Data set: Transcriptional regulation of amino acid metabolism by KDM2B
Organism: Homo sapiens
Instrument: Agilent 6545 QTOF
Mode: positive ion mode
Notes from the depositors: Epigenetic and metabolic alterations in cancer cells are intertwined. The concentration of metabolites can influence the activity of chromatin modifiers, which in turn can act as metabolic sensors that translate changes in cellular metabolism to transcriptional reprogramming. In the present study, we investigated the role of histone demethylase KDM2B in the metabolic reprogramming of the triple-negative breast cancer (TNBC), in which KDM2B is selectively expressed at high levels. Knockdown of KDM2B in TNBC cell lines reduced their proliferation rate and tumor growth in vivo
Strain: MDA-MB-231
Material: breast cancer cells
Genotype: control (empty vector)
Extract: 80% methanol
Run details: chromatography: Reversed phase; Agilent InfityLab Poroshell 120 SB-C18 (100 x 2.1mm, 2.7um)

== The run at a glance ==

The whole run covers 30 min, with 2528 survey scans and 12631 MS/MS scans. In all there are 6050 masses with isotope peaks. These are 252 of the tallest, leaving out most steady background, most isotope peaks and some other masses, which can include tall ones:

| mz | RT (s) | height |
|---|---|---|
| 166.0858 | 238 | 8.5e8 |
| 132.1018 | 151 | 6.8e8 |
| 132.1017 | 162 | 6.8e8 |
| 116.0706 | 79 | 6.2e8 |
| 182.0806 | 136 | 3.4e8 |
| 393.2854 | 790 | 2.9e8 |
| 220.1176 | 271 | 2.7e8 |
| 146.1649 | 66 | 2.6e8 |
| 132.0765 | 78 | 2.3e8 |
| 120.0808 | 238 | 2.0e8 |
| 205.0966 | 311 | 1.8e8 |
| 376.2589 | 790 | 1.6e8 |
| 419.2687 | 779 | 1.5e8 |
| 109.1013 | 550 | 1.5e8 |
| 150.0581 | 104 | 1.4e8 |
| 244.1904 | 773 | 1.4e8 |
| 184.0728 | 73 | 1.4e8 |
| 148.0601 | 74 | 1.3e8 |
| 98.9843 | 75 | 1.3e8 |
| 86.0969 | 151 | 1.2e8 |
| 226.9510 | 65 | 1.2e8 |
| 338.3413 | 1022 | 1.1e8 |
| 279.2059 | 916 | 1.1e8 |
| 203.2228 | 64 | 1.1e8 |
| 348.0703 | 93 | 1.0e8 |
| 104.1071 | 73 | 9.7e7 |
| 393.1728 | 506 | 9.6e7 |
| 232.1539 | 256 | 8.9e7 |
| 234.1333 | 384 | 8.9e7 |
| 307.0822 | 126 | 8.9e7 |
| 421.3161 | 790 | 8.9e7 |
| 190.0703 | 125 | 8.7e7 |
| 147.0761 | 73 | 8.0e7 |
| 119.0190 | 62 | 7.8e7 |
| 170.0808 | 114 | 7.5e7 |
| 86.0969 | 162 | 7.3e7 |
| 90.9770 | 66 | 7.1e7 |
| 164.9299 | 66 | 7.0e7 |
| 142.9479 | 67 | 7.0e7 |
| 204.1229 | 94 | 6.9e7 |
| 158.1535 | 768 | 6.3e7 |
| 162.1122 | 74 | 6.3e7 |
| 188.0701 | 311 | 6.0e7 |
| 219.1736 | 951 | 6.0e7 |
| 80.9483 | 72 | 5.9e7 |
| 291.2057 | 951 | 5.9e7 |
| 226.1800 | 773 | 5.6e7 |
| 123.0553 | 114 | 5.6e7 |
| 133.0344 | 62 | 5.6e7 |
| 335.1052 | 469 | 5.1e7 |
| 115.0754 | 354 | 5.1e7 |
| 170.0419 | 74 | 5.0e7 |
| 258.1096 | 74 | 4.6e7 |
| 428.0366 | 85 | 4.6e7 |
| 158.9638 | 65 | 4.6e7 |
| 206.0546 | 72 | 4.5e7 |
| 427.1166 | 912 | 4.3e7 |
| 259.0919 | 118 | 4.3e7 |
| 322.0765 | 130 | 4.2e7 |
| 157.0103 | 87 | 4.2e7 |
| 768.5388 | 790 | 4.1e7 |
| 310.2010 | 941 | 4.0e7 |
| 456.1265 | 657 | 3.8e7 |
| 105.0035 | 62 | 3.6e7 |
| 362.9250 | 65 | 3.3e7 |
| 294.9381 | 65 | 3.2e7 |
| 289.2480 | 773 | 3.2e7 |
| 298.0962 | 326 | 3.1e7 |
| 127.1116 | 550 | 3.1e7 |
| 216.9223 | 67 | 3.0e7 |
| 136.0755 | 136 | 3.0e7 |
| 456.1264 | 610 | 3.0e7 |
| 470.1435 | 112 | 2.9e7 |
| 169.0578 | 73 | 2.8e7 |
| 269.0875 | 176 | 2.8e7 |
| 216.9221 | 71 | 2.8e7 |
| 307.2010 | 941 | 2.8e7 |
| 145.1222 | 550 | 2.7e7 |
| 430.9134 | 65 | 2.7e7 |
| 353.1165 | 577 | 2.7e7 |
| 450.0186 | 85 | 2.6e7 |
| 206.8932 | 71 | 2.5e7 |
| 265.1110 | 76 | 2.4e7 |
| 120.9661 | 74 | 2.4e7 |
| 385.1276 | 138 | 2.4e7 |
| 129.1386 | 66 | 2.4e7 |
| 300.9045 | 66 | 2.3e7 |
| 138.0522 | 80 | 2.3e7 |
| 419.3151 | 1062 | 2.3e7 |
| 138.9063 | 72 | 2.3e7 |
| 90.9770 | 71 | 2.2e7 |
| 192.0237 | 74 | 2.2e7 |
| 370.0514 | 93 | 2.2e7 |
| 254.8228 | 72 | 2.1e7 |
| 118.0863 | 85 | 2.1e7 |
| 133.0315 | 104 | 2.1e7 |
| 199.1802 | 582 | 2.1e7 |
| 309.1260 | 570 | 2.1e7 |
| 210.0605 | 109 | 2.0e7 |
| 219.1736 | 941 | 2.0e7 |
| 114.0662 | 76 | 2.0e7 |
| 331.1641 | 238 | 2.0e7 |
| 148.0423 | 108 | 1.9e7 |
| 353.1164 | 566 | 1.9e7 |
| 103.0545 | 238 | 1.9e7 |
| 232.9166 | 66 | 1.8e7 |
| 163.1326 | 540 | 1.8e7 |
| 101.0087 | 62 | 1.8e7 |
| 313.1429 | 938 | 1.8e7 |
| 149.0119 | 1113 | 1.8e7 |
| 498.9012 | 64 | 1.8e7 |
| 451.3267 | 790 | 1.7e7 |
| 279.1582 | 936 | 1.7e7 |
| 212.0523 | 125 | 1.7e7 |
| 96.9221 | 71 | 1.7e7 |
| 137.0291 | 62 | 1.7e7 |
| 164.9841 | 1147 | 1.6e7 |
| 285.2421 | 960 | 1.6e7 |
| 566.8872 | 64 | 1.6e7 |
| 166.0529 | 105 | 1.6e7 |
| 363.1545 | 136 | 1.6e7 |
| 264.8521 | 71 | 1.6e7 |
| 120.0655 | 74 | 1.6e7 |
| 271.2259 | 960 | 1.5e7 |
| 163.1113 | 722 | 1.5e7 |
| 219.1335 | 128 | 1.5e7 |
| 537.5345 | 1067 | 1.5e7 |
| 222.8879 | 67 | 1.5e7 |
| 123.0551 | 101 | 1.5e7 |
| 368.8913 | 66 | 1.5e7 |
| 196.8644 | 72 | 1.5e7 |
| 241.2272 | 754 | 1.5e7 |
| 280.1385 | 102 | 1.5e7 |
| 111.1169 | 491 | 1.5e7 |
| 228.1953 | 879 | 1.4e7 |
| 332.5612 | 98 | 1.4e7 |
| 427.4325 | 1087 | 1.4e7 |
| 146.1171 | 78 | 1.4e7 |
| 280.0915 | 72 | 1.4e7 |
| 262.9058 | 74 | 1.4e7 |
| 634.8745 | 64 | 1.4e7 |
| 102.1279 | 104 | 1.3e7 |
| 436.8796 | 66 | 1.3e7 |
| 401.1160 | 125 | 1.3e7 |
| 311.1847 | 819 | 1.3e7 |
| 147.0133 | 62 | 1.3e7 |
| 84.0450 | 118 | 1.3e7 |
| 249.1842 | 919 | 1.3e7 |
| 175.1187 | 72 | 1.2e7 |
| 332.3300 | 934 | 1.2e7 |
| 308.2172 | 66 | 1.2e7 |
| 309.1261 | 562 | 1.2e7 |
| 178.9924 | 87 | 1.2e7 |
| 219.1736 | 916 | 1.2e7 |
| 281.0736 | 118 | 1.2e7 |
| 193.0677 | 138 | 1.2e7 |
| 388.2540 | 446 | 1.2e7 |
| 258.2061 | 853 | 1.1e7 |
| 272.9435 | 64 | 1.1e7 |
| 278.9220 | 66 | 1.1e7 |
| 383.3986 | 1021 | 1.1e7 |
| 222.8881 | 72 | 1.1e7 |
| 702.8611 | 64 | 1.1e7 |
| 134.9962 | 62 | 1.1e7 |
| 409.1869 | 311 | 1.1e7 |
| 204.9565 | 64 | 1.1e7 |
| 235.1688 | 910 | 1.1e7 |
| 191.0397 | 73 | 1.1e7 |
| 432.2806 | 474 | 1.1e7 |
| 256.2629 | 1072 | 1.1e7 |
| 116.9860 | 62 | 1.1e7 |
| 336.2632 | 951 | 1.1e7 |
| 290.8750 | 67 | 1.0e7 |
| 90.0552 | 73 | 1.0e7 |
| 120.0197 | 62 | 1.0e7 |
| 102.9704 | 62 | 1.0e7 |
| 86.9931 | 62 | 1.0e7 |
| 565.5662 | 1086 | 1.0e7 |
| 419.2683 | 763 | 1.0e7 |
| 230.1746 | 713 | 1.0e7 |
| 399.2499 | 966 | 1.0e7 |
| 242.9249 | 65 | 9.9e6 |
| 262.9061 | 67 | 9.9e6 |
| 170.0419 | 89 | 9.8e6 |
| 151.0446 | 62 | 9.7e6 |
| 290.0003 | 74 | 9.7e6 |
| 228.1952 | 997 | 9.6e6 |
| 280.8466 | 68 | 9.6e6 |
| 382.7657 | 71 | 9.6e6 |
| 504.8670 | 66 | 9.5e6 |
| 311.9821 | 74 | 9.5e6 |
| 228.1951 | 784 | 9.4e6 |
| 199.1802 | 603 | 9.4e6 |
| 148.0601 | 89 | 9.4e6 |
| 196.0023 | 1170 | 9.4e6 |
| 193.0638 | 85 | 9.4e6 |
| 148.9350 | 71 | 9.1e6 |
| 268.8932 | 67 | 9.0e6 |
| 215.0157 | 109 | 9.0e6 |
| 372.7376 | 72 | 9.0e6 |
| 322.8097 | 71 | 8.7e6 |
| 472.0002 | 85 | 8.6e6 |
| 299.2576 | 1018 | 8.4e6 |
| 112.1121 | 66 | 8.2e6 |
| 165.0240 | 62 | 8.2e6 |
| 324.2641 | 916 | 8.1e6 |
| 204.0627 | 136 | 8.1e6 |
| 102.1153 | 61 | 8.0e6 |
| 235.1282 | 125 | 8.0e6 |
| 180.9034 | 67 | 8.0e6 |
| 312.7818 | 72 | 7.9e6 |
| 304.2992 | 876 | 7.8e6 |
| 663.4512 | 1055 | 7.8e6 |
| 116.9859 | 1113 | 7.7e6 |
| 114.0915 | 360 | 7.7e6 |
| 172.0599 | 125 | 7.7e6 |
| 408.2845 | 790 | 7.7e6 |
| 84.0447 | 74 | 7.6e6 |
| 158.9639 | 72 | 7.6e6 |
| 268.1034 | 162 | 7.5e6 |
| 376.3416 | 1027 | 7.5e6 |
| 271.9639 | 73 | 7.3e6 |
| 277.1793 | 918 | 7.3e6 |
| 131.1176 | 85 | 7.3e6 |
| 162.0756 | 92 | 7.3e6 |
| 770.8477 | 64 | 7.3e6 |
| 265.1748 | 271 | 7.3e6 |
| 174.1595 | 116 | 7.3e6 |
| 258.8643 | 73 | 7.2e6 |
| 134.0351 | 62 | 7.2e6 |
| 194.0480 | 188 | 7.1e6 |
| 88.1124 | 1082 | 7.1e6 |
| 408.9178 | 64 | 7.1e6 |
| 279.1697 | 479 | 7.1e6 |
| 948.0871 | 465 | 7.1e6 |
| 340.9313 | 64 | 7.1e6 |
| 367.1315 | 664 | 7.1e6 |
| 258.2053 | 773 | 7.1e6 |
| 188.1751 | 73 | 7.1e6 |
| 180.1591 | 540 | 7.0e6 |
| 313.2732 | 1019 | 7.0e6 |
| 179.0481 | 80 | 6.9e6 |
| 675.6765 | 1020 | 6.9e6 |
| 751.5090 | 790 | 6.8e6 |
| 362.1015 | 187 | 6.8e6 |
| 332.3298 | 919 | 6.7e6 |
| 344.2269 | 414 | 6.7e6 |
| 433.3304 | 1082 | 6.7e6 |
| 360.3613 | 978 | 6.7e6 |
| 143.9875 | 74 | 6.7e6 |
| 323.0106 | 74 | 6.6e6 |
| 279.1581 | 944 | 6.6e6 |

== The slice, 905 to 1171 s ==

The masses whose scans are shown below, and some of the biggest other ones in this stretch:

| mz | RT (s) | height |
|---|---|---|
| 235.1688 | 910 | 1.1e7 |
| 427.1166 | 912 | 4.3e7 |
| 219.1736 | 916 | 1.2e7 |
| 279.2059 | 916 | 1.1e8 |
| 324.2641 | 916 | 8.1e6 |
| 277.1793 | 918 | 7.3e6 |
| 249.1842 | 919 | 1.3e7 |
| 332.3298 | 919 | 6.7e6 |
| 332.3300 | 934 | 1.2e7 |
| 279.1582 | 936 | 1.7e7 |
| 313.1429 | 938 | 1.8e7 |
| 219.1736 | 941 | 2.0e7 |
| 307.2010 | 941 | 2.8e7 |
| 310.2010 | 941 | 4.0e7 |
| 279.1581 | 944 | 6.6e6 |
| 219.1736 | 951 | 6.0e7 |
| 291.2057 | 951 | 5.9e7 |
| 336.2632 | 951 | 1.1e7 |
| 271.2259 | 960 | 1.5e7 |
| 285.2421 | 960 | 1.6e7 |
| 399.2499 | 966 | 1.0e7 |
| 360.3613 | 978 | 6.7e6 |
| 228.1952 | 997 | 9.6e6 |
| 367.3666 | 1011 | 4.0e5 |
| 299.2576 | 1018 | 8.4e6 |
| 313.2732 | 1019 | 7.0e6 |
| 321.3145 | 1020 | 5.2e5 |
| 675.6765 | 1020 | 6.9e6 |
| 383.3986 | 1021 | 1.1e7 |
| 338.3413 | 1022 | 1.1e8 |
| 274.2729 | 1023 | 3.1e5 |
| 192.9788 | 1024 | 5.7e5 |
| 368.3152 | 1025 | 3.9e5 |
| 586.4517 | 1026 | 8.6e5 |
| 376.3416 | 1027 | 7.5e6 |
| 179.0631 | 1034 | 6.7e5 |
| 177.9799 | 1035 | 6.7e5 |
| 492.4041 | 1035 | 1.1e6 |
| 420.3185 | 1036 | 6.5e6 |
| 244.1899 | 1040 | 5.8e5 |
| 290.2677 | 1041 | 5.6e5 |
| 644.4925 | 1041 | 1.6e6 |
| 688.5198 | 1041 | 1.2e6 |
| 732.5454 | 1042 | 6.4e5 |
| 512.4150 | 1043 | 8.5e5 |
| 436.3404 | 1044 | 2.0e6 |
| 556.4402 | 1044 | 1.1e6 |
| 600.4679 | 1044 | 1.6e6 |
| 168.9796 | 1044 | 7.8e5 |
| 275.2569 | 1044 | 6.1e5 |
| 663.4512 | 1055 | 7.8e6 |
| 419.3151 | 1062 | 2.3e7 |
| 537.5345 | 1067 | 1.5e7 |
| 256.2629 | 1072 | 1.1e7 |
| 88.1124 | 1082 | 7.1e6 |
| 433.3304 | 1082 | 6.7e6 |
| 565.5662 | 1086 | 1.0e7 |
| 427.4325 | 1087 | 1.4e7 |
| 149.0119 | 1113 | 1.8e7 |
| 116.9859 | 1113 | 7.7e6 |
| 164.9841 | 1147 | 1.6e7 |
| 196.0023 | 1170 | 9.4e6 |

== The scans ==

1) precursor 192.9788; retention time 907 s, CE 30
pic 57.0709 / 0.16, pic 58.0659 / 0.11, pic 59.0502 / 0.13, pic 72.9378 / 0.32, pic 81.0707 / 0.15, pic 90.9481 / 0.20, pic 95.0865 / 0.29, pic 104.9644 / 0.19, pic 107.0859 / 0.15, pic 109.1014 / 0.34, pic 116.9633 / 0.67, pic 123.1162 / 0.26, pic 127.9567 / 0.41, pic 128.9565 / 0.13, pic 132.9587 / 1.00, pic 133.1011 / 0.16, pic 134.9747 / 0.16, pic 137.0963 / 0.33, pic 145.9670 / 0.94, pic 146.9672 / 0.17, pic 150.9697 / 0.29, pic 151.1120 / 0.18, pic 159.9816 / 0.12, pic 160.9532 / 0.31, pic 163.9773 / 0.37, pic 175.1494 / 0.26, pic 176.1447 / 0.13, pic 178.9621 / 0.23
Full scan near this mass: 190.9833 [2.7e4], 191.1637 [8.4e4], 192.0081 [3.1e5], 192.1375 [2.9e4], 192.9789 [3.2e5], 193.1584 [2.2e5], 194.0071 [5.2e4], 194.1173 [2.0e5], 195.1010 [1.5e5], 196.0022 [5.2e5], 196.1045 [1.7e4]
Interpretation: Reads as inorganic or metal-containing ion. (p = 0.80)

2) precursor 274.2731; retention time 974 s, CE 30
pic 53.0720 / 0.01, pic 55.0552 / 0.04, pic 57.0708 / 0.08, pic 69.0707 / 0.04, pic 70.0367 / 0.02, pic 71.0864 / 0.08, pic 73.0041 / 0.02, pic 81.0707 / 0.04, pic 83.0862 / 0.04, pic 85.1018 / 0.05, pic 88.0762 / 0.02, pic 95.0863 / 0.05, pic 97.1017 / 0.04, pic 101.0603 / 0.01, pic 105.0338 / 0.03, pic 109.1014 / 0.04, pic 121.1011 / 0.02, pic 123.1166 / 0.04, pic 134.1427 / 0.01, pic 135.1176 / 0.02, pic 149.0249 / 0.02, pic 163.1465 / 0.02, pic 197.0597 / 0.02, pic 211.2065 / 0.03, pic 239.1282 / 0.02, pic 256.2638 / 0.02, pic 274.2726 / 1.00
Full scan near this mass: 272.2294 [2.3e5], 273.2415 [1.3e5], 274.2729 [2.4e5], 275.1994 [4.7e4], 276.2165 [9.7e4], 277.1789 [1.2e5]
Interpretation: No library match. No formula scored well. Precursor loses H2O to 256.2638. Low-mass fragments fit 88.0762 C4H10NO+, 85.1018 C6H13+, 71.0864 C5H11+, 69.0707 C5H9+.

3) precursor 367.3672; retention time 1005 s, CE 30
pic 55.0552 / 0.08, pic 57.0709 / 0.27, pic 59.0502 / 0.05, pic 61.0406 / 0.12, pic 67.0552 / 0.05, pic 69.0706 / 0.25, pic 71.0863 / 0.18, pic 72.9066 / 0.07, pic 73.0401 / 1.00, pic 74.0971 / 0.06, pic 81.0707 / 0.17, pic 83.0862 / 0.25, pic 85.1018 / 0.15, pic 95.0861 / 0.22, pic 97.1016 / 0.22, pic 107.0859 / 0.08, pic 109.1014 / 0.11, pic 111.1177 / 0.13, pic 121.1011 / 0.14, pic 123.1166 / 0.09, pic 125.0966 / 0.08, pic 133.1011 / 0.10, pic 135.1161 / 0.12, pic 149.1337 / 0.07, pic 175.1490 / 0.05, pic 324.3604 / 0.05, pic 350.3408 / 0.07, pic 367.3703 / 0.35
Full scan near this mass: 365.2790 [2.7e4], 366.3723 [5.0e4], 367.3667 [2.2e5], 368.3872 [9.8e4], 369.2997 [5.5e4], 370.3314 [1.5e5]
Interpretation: Best ion formula, uncertain: C23H47N2O+. (p = 0.61).
Peaks: 367.3703: C23H47N2O+ precursor; 175.1490: C13H19+; 149.1337: C11H17+; 133.1011: C10H13+; 125.0966: C8H13O+; 123.1166: C9H15+; 121.1011: C9H13+; 111.1177: C8H15+; 109.1014: C8H13+; 107.0859: C8H11+; 97.1016: C7H13+; 95.0861: C7H11+; 85.1018: C6H13+; 83.0862: C6H11+; 81.0707: C6H9+; 74.0971: C4H12N+; 73.0401: C2H5N2O+; 71.0863: C5H11+; 69.0706: C5H9+; 67.0552: C5H7+; 59.0502: C3H7O+; 57.0709: C4H9+; 55.0552: C4H7+
Chance of each structure for C23H46N2O [M+H]+: [(Z)-docos-13-enyl]urea, CCCCCCCCC=CCCCCCCCCCCCCNC(N)=O, p=0.47; something else, p=0.53

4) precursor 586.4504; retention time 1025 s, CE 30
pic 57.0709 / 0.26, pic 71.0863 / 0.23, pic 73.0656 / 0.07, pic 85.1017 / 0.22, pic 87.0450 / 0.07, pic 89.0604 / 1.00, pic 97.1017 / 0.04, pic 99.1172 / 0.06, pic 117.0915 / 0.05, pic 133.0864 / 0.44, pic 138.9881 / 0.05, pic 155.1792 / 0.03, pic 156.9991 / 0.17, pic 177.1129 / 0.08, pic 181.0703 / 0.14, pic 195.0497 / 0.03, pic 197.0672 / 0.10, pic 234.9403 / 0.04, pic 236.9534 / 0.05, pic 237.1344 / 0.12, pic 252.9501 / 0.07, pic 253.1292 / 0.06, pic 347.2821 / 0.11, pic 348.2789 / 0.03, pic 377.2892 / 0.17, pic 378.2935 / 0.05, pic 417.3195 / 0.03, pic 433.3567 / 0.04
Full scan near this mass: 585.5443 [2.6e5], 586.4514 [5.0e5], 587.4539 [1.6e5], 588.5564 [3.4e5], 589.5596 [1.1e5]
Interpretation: C29H64NO10+; most likely C29H60O10 as [M+NH4]+. No structure assigned. (p = 0.92). Likely class: Organooxygen compounds.
Peaks: 253.1292: C10H21O7+; 237.1344: C10H21O6+; 197.0672: C6H13O7+; 177.1129: C8H17O4+; 133.0864: C6H13O3+; 117.0915: C6H13O2+; 99.1172: C7H15+; 89.0604: C4H9O2+; 87.0450: C4H7O2+; 85.1017: C6H13+; 73.0656: C4H9O+; 71.0863: C5H11+; 57.0709: C4H9+
Chance of each structure for C29H60O10 [M+NH4]+: CCCCCCCCCCCOCCOCCOCCOCCOCCOCCOCCOCCOCCO, p=0.52; something else, p=0.48

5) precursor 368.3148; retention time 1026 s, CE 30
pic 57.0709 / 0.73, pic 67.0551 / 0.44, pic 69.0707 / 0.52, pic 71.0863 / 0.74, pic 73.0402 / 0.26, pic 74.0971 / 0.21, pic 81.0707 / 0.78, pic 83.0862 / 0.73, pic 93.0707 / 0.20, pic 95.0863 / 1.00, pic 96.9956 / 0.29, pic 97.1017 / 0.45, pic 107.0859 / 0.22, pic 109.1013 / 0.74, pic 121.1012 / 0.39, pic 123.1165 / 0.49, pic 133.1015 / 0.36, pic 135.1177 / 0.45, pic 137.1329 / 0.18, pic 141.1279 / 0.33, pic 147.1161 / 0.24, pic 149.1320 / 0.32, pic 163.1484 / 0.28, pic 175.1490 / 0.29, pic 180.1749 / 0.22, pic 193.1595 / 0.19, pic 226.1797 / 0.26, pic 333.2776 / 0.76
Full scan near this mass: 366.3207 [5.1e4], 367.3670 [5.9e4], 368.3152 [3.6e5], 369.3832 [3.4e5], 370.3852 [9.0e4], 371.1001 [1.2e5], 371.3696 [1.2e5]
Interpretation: The ion is C22H42NO3+. (p = 0.98).
Peaks: 193.1595: C13H21O+; 180.1749: C12H22N+; 175.1490: C13H19+; 163.1484: C12H19+; 141.1279: C9H17O+; 137.1329: C10H17+; 135.1177: C10H15+; 133.1015: C10H13+; 123.1165: C9H15+; 121.1012: C9H13+; 109.1013: C8H13+; 107.0859: C8H11+; 97.1017: C7H13+; 95.0863: C7H11+; 93.0707: C7H9+; 83.0862: C6H11+; 81.0707: C6H9+; 71.0863: C5H11+; 69.0707: C5H9+; 67.0551: C5H7+; 57.0709: C4H9+

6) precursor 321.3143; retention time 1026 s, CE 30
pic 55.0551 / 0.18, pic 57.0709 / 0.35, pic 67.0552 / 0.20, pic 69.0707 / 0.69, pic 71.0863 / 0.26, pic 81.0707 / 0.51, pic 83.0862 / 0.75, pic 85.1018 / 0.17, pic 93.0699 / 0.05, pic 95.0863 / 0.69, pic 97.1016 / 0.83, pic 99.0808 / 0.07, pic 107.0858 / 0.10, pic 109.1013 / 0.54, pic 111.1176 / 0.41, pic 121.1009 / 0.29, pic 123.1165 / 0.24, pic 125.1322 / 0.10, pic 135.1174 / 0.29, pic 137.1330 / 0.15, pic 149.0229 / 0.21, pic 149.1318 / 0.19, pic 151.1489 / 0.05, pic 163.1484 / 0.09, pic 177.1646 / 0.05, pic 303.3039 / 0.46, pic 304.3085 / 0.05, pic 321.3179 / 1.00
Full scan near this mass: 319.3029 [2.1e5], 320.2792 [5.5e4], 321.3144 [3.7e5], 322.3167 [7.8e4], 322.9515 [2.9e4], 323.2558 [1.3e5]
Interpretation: The ion is C22H41O+. May be an in-source fragment. (p = 1.00).
Peaks: 321.3179: C22H41O+ precursor; 177.1646: C13H21+; 163.1484: C12H19+; 151.1489: C11H19+; 137.1330: C10H17+; 135.1174: C10H15+; 125.1322: C9H17+; 123.1165: C9H15+; 121.1009: C9H13+; 111.1176: C8H15+; 109.1013: C8H13+; 107.0858: C8H11+; 99.0808: C6H11O+; 97.1016: C7H13+; 95.0863: C7H11+; 93.0699: C7H9+; 85.1018: C6H13+; 83.0862: C6H11+; 81.0707: C6H9+; 71.0863: C5H11+; 69.0707: C5H9+; 67.0552: C5H7+; 57.0709: C4H9+; 55.0551: C4H7+

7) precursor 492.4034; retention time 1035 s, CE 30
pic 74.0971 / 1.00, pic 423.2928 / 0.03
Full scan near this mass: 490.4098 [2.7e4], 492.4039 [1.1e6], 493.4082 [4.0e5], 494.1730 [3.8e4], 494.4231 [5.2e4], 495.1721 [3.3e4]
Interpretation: Best ion formula, uncertain: C30H54NO4+. (p = 0.82)

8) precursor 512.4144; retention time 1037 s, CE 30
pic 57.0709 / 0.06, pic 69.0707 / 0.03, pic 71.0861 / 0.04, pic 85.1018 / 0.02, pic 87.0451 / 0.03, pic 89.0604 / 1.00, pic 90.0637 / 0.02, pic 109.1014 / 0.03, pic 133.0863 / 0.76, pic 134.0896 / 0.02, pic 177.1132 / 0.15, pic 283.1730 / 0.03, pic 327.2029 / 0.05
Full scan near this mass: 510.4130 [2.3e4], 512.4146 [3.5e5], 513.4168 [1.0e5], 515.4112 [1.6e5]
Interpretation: C26H58NO8+; most likely C26H54O8 as [M+NH4]+. No structure assigned. (p = 0.94).
Peaks: 327.2029: C14H31O8+; 177.1132: C8H17O4+; 133.0863: C6H13O3+; 89.0604: C4H9O2+; 71.0861: C5H11+; 57.0709: C4H9+

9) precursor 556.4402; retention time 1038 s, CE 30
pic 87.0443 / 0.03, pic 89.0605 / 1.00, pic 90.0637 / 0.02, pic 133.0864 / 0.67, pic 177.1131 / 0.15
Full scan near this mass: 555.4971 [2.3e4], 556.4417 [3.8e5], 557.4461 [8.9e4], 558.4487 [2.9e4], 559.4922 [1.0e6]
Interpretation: Likely Octaethylene glycol monododecyl ether, CCCCCCCCCCCCOCCOCCOCCOCCOCCOCCOCCOCCO or a close isomer (C28H58O9, [M+NH4]+). (p = 0.71).
Peaks: 177.1131: C8H17O4+; 133.0864: C6H13O3+; 89.0605: C4H9O2+

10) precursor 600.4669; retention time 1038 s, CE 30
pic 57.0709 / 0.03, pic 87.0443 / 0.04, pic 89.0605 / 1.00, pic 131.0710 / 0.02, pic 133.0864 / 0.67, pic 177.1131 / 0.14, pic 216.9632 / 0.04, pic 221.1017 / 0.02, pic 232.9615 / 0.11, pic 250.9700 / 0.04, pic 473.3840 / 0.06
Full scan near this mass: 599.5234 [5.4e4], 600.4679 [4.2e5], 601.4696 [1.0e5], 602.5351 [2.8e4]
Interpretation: Likely Polidocanol, CCCCCCCCCCCCOCCOCCOCCOCCOCCOCCOCCOCCOCCO or a close isomer (C30H62O10, [M+NH4]+). (p = 0.86).
Peaks: 473.3840: C27H53O6+; 177.1131: C8H17O4+; 133.0864: C6H13O3+; 89.0605: C4H9O2+

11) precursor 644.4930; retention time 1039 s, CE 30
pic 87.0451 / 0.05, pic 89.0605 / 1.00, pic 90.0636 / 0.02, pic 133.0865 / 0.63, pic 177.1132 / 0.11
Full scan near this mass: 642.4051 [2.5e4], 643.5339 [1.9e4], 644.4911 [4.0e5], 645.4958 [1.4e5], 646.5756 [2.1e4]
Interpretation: C32H70NO11+; most likely C32H66O11 as [M+NH4]+. No structure assigned. (p = 0.88).
Peaks: 177.1132: C8H17O4+; 133.0865: C6H13O3+; 89.0605: C4H9O2+; 87.0451: C4H7O2+
Chance of each structure for C32H66O11 [M+NH4]+: CCCCCCCCCCCCOCCOCCOCCOCCOCCOCCOCCOCCOCCOCCO, p=0.37; CC(C)CC(C)CC(CC(C)C)OCCOCCOCCOCCOCCOCCOCCOCCOCCOCCO, p=0.06; CCCCCCCCCCC(C)OCCOCCOCCOCCOCCOCCOCCOCCOCCOCCO (in silico), p=0.04; something else, p=0.53

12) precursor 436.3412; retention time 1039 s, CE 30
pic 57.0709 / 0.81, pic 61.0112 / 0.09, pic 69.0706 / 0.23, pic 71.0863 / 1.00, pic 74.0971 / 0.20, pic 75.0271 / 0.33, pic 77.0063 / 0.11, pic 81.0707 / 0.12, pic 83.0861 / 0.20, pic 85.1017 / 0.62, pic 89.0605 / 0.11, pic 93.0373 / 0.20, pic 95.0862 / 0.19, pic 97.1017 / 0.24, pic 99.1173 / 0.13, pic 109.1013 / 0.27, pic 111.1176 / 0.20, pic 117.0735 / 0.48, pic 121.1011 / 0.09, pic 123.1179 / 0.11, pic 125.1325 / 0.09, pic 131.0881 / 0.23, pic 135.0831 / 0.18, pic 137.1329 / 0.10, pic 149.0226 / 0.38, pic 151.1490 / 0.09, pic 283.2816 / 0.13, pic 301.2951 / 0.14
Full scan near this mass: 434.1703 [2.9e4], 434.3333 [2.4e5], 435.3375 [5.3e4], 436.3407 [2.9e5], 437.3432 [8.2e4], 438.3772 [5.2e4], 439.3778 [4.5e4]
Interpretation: Best ion formula, uncertain: C26H46NO4+. (p = 0.86).
Peaks: 151.1490: C11H19+; 137.1329: C10H17+; 125.1325: C9H17+; 123.1179: C9H15+; 121.1011: C9H13+; 111.1176: C8H15+; 109.1013: C8H13+; 99.1173: C7H15+; 97.1017: C7H13+; 95.0862: C7H11+; 85.1017: C6H13+; 83.0861: C6H11+; 81.0707: C6H9+; 74.0971: C4H12N+; 71.0863: C5H11+; 69.0706: C5H9+; 57.0709: C4H9+

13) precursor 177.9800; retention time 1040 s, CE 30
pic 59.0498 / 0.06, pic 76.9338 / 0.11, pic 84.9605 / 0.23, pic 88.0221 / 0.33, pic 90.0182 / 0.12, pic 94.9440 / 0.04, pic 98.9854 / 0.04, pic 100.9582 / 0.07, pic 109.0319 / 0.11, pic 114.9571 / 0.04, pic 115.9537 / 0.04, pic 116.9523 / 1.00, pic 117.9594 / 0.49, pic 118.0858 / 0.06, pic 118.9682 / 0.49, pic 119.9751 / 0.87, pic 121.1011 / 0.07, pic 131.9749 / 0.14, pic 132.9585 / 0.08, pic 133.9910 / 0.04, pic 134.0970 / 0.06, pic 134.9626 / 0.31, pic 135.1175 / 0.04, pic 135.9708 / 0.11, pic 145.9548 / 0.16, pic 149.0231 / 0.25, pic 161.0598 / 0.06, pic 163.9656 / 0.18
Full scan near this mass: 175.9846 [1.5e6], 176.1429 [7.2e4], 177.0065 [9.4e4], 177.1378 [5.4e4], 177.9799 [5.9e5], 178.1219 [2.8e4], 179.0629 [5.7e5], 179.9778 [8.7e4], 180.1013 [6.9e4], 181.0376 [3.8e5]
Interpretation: Reads as inorganic or metal-containing ion. (p = 0.80)

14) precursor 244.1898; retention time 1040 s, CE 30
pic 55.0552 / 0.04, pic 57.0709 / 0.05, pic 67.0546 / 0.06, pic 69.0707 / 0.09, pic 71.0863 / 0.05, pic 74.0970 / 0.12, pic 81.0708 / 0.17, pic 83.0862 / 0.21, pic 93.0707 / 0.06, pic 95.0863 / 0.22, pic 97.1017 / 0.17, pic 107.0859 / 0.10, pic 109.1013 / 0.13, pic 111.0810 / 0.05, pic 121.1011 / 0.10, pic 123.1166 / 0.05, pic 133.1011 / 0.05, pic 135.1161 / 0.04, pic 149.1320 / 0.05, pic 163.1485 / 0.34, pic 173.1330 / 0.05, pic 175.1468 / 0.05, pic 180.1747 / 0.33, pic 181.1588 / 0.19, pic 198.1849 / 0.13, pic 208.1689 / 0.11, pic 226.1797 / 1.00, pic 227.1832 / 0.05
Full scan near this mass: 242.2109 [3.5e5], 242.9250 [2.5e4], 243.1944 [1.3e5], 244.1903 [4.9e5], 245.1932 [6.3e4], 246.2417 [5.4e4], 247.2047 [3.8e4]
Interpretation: C13H26NO3+; most likely C13H25NO3 as [M+H]+. No structure assigned. (p = 0.96).
Peaks: 181.1588: C12H21O+; 180.1747: C12H22N+; 173.1330: C13H17+; 163.1485: C12H19+; 133.1011: C10H13+; 123.1166: C9H15+; 121.1011: C9H13+; 111.0810: C7H11O+; 109.1013: C8H13+; 107.0859: C8H11+; 97.1017: C7H13+; 95.0863: C7H11+; 93.0707: C7H9+; 83.0862: C6H11+; 81.0708: C6H9+; 74.0970: C4H12N+; 71.0863: C5H11+; 69.0707: C5H9+; 67.0546: C5H7+; 57.0709: C4H9+; 55.0552: C4H7+
Chance of each structure for C13H25NO3 [M+H]+: 13-amino-13-oxotridecanoic acid, NC(=O)CCCCCCCCCCCC(=O)O (in silico), p=0.21; something else, p=0.79

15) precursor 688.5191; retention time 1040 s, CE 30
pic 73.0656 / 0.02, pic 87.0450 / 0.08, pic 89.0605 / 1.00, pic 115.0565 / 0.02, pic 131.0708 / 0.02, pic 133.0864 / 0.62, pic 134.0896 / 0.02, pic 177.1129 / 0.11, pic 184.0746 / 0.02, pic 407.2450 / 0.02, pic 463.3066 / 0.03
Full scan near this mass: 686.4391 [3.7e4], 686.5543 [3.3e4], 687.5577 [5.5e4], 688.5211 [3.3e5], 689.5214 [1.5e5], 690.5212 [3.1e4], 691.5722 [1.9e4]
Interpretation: C34H74NO12+; most likely C34H70O12 as [M+NH4]+. No structure assigned. (p = 0.86).
Peaks: 177.1129: C8H17O4+; 133.0864: C6H13O3+; 89.0605: C4H9O2+; 87.0450: C4H7O2+
Chance of each structure for C34H70O12 [M+NH4]+: CCCCCCCCCCCCOCCOCCOCCOCCOCCOCCOCCOCCOCCOCCOCCO, p=0.36; CCCCCCCCCCC(C)OCCOCCOCCOCCOCCOCCOCCOCCOCCOCCOCCO (in silico), p=0.04; something else, p=0.60

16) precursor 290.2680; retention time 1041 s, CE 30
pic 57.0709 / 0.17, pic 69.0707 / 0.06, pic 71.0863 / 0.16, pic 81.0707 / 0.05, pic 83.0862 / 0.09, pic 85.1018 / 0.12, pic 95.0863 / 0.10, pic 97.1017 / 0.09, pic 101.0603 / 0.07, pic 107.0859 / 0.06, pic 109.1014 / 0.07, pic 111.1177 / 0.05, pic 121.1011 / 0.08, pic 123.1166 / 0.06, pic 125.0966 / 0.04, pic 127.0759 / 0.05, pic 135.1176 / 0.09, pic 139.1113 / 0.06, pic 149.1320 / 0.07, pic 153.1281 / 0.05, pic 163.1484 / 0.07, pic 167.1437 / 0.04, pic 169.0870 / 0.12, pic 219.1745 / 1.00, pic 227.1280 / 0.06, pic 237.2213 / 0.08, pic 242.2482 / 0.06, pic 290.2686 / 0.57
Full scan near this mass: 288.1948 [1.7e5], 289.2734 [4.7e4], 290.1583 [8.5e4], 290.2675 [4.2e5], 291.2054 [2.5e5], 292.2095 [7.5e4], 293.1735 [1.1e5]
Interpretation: The ion is C16H36NO3+. This ion alone may not settle the call. Some main peaks are unassigned, so the spectrum may be mixed.

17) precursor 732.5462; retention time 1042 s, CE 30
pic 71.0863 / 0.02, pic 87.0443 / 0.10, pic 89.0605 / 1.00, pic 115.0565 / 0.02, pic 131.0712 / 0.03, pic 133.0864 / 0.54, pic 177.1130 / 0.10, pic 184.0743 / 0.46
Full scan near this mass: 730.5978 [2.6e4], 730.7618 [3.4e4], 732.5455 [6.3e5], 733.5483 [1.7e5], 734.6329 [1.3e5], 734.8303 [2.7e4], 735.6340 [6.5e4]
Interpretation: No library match. No formula scored well. Low-mass fragments fit 133.0864 C6H13O3+, 89.0605 C4H9O2+, 87.0443 C4H7O2+. Possible markers: 133.0864 (polyethylene glycol unit), 89.0605 (polyethylene glycol unit).

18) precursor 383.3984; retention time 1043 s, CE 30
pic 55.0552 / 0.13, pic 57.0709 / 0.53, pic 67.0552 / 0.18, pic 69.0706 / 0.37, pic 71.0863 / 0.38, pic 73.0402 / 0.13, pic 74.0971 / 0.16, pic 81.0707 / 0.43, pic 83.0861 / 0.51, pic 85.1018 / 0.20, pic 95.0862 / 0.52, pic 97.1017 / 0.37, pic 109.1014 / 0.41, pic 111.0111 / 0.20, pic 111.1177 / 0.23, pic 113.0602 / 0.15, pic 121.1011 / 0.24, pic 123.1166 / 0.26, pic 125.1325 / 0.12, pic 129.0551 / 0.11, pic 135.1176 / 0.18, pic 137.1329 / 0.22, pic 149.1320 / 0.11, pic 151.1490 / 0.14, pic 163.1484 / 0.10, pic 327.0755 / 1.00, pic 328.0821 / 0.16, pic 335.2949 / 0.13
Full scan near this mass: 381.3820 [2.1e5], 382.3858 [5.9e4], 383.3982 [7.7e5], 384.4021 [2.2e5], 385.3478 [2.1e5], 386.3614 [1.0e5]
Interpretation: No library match. No formula scored well. Low-mass fragments fit 163.1484 C12H19+, 151.1490 C11H19+, 137.1329 C10H17+, 135.1176 C10H15+, 129.0551 C6H9O3+, 125.1325 C9H17+, 121.1011 C9H13+, 113.0602 C6H9O2+, 111.1177 C8H15+, 109.1014 C8H13+, 97.1017 C7H13+, 95.0862 C7H11+, 85.1018 C6H13+, 83.0861 C6H11+, 81.0707 C6H9+, 74.0971 C4H12N+, 73.0402 C2H5N2O+, 71.0863 C5H11+, 69.0706 C5H9+.

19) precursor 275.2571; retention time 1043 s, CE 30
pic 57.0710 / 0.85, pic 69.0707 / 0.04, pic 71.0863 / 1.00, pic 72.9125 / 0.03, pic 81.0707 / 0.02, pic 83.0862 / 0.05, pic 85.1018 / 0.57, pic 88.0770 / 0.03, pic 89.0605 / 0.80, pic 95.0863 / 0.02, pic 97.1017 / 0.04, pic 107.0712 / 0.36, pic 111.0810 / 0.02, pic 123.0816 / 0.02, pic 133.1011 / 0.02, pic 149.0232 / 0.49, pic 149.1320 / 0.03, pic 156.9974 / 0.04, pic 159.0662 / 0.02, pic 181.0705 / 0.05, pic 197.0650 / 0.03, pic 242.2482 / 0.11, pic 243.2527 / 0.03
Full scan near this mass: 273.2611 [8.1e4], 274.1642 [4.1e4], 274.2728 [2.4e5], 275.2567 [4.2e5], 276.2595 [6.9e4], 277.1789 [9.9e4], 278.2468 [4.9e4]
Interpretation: Likely 2-(2-dodecoxyethoxy)ethanol, CCCCCCCCCCCCOCCOCCO or a close isomer (C16H34O3, [M+H]+). (p = 0.75).
Peaks: 107.0712: C4H11O3+; 85.1018: C6H13+; 83.0862: C6H11+; 71.0863: C5H11+; 57.0710: C4H9+

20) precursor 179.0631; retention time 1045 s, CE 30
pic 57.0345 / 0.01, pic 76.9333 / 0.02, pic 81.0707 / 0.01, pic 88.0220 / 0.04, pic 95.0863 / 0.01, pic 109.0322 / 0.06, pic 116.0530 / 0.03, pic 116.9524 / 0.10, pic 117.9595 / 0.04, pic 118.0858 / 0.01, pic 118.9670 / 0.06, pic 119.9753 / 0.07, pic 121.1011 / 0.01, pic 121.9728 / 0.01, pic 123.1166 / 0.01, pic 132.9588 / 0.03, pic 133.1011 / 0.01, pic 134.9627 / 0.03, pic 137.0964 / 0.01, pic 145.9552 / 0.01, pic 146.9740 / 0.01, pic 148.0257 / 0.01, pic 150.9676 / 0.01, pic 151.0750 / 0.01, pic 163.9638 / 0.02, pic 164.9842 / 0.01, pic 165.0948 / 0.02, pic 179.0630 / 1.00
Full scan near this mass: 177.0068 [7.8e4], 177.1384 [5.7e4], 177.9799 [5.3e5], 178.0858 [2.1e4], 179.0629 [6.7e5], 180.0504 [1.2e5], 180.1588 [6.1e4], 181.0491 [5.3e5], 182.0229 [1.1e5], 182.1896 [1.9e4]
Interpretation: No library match. No formula scored well.

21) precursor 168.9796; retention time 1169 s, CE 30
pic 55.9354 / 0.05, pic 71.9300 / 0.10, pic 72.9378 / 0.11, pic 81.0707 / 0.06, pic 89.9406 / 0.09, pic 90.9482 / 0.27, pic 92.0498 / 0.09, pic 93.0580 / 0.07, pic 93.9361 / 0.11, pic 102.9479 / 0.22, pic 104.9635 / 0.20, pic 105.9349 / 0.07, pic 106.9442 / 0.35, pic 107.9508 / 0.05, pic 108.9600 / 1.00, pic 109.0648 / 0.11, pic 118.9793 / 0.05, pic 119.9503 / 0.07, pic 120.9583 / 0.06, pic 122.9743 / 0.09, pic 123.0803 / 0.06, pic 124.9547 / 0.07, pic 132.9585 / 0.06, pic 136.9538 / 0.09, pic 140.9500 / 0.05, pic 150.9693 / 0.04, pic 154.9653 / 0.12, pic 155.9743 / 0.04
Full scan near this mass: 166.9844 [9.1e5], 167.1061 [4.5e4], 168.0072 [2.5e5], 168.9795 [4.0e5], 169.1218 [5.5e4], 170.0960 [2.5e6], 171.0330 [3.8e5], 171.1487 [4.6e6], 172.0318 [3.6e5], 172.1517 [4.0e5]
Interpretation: Reads as inorganic or metal-containing ion. (p = 0.80)

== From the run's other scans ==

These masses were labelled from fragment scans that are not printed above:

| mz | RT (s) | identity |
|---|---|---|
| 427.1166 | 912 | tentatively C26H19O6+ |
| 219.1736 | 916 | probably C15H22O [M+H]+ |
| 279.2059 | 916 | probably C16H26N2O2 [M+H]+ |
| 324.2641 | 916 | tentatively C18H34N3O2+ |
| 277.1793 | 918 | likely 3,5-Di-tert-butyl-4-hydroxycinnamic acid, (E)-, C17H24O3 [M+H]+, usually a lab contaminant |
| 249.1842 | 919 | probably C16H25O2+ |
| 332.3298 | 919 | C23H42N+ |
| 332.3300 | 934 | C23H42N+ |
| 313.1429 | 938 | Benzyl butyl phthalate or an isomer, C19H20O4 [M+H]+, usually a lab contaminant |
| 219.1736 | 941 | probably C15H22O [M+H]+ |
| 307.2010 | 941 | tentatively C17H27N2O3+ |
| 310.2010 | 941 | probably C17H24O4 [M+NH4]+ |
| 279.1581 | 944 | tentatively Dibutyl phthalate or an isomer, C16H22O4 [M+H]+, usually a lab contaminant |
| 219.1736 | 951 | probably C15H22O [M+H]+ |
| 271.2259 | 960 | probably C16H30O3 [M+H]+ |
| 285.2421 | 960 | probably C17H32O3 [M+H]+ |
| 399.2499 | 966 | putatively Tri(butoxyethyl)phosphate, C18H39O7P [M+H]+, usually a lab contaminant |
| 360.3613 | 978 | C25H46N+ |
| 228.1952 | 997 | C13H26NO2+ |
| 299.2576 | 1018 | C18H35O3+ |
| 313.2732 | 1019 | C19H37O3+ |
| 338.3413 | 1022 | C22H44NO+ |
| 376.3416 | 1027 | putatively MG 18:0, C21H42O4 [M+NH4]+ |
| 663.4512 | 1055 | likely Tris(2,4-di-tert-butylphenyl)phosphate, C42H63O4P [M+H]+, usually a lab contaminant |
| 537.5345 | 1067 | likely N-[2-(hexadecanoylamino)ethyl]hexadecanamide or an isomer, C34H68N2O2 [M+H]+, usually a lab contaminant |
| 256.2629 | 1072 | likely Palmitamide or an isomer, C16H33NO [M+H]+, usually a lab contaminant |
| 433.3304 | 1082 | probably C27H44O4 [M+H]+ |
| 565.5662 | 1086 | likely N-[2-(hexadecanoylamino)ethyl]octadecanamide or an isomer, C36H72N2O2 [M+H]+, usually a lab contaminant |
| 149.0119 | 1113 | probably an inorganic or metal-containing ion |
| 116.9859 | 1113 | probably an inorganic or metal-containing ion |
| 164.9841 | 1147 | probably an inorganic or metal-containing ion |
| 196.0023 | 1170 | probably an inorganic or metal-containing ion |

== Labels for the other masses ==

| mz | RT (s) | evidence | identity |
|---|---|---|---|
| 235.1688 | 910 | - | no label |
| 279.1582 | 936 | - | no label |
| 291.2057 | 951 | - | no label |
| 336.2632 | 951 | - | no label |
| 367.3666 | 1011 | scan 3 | tentatively C23H47N2O+ |
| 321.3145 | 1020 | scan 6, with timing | probably [M+H-NH3]+ of the molecule that gives 338.3413 (C22H43NO) |
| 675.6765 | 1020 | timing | probably [2M+H]+ of the molecule that gives 338.3413 (C22H43NO) |
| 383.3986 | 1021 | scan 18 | no label |
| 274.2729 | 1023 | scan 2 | no label |
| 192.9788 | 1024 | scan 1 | probably an inorganic or metal-containing ion |
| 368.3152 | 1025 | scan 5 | C22H42NO3+ |
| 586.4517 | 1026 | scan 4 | probably C29H60O10 [M+NH4]+ |
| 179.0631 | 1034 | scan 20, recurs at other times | no label (perhaps background, or a peak's tail) |
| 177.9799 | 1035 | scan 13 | probably an inorganic or metal-containing ion |
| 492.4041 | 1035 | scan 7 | tentatively C30H54NO4+ |
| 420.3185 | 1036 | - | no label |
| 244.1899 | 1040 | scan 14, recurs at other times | probably C13H25NO3 [M+H]+ (perhaps background, or a peak's tail) |
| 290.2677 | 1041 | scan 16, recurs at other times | probably C16H36NO3+ (the spectrum may be mixed) (perhaps background, or a peak's tail) |
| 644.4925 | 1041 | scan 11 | probably C32H66O11 [M+NH4]+ |
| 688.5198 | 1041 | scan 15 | probably C34H70O12 [M+NH4]+ |
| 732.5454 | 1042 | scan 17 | no label |
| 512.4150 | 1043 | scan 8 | probably C26H54O8 [M+NH4]+ |
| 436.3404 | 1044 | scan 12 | tentatively C26H46NO4+ |
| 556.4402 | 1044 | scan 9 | likely Octaethylene glycol monododecyl ether or an isomer, C28H58O9 [M+NH4]+, usually a lab contaminant |
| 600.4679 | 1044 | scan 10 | likely Polidocanol or an isomer, C30H62O10 [M+NH4]+, usually a lab contaminant |
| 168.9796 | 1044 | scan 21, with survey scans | probably an isotope peak of 166.9845 |
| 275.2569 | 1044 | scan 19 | likely 2-(2-dodecoxyethoxy)ethanol or an isomer, C16H34O3 [M+H]+, usually a lab contaminant |
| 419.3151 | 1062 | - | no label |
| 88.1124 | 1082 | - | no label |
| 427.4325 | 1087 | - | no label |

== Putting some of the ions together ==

- At 1022 s, 3 masses probably come from one molecule, C22H43NO: 338.3413 [M+H]+, 675.6765 [2M+H]+ and 321.3145 [M+H-NH3]+.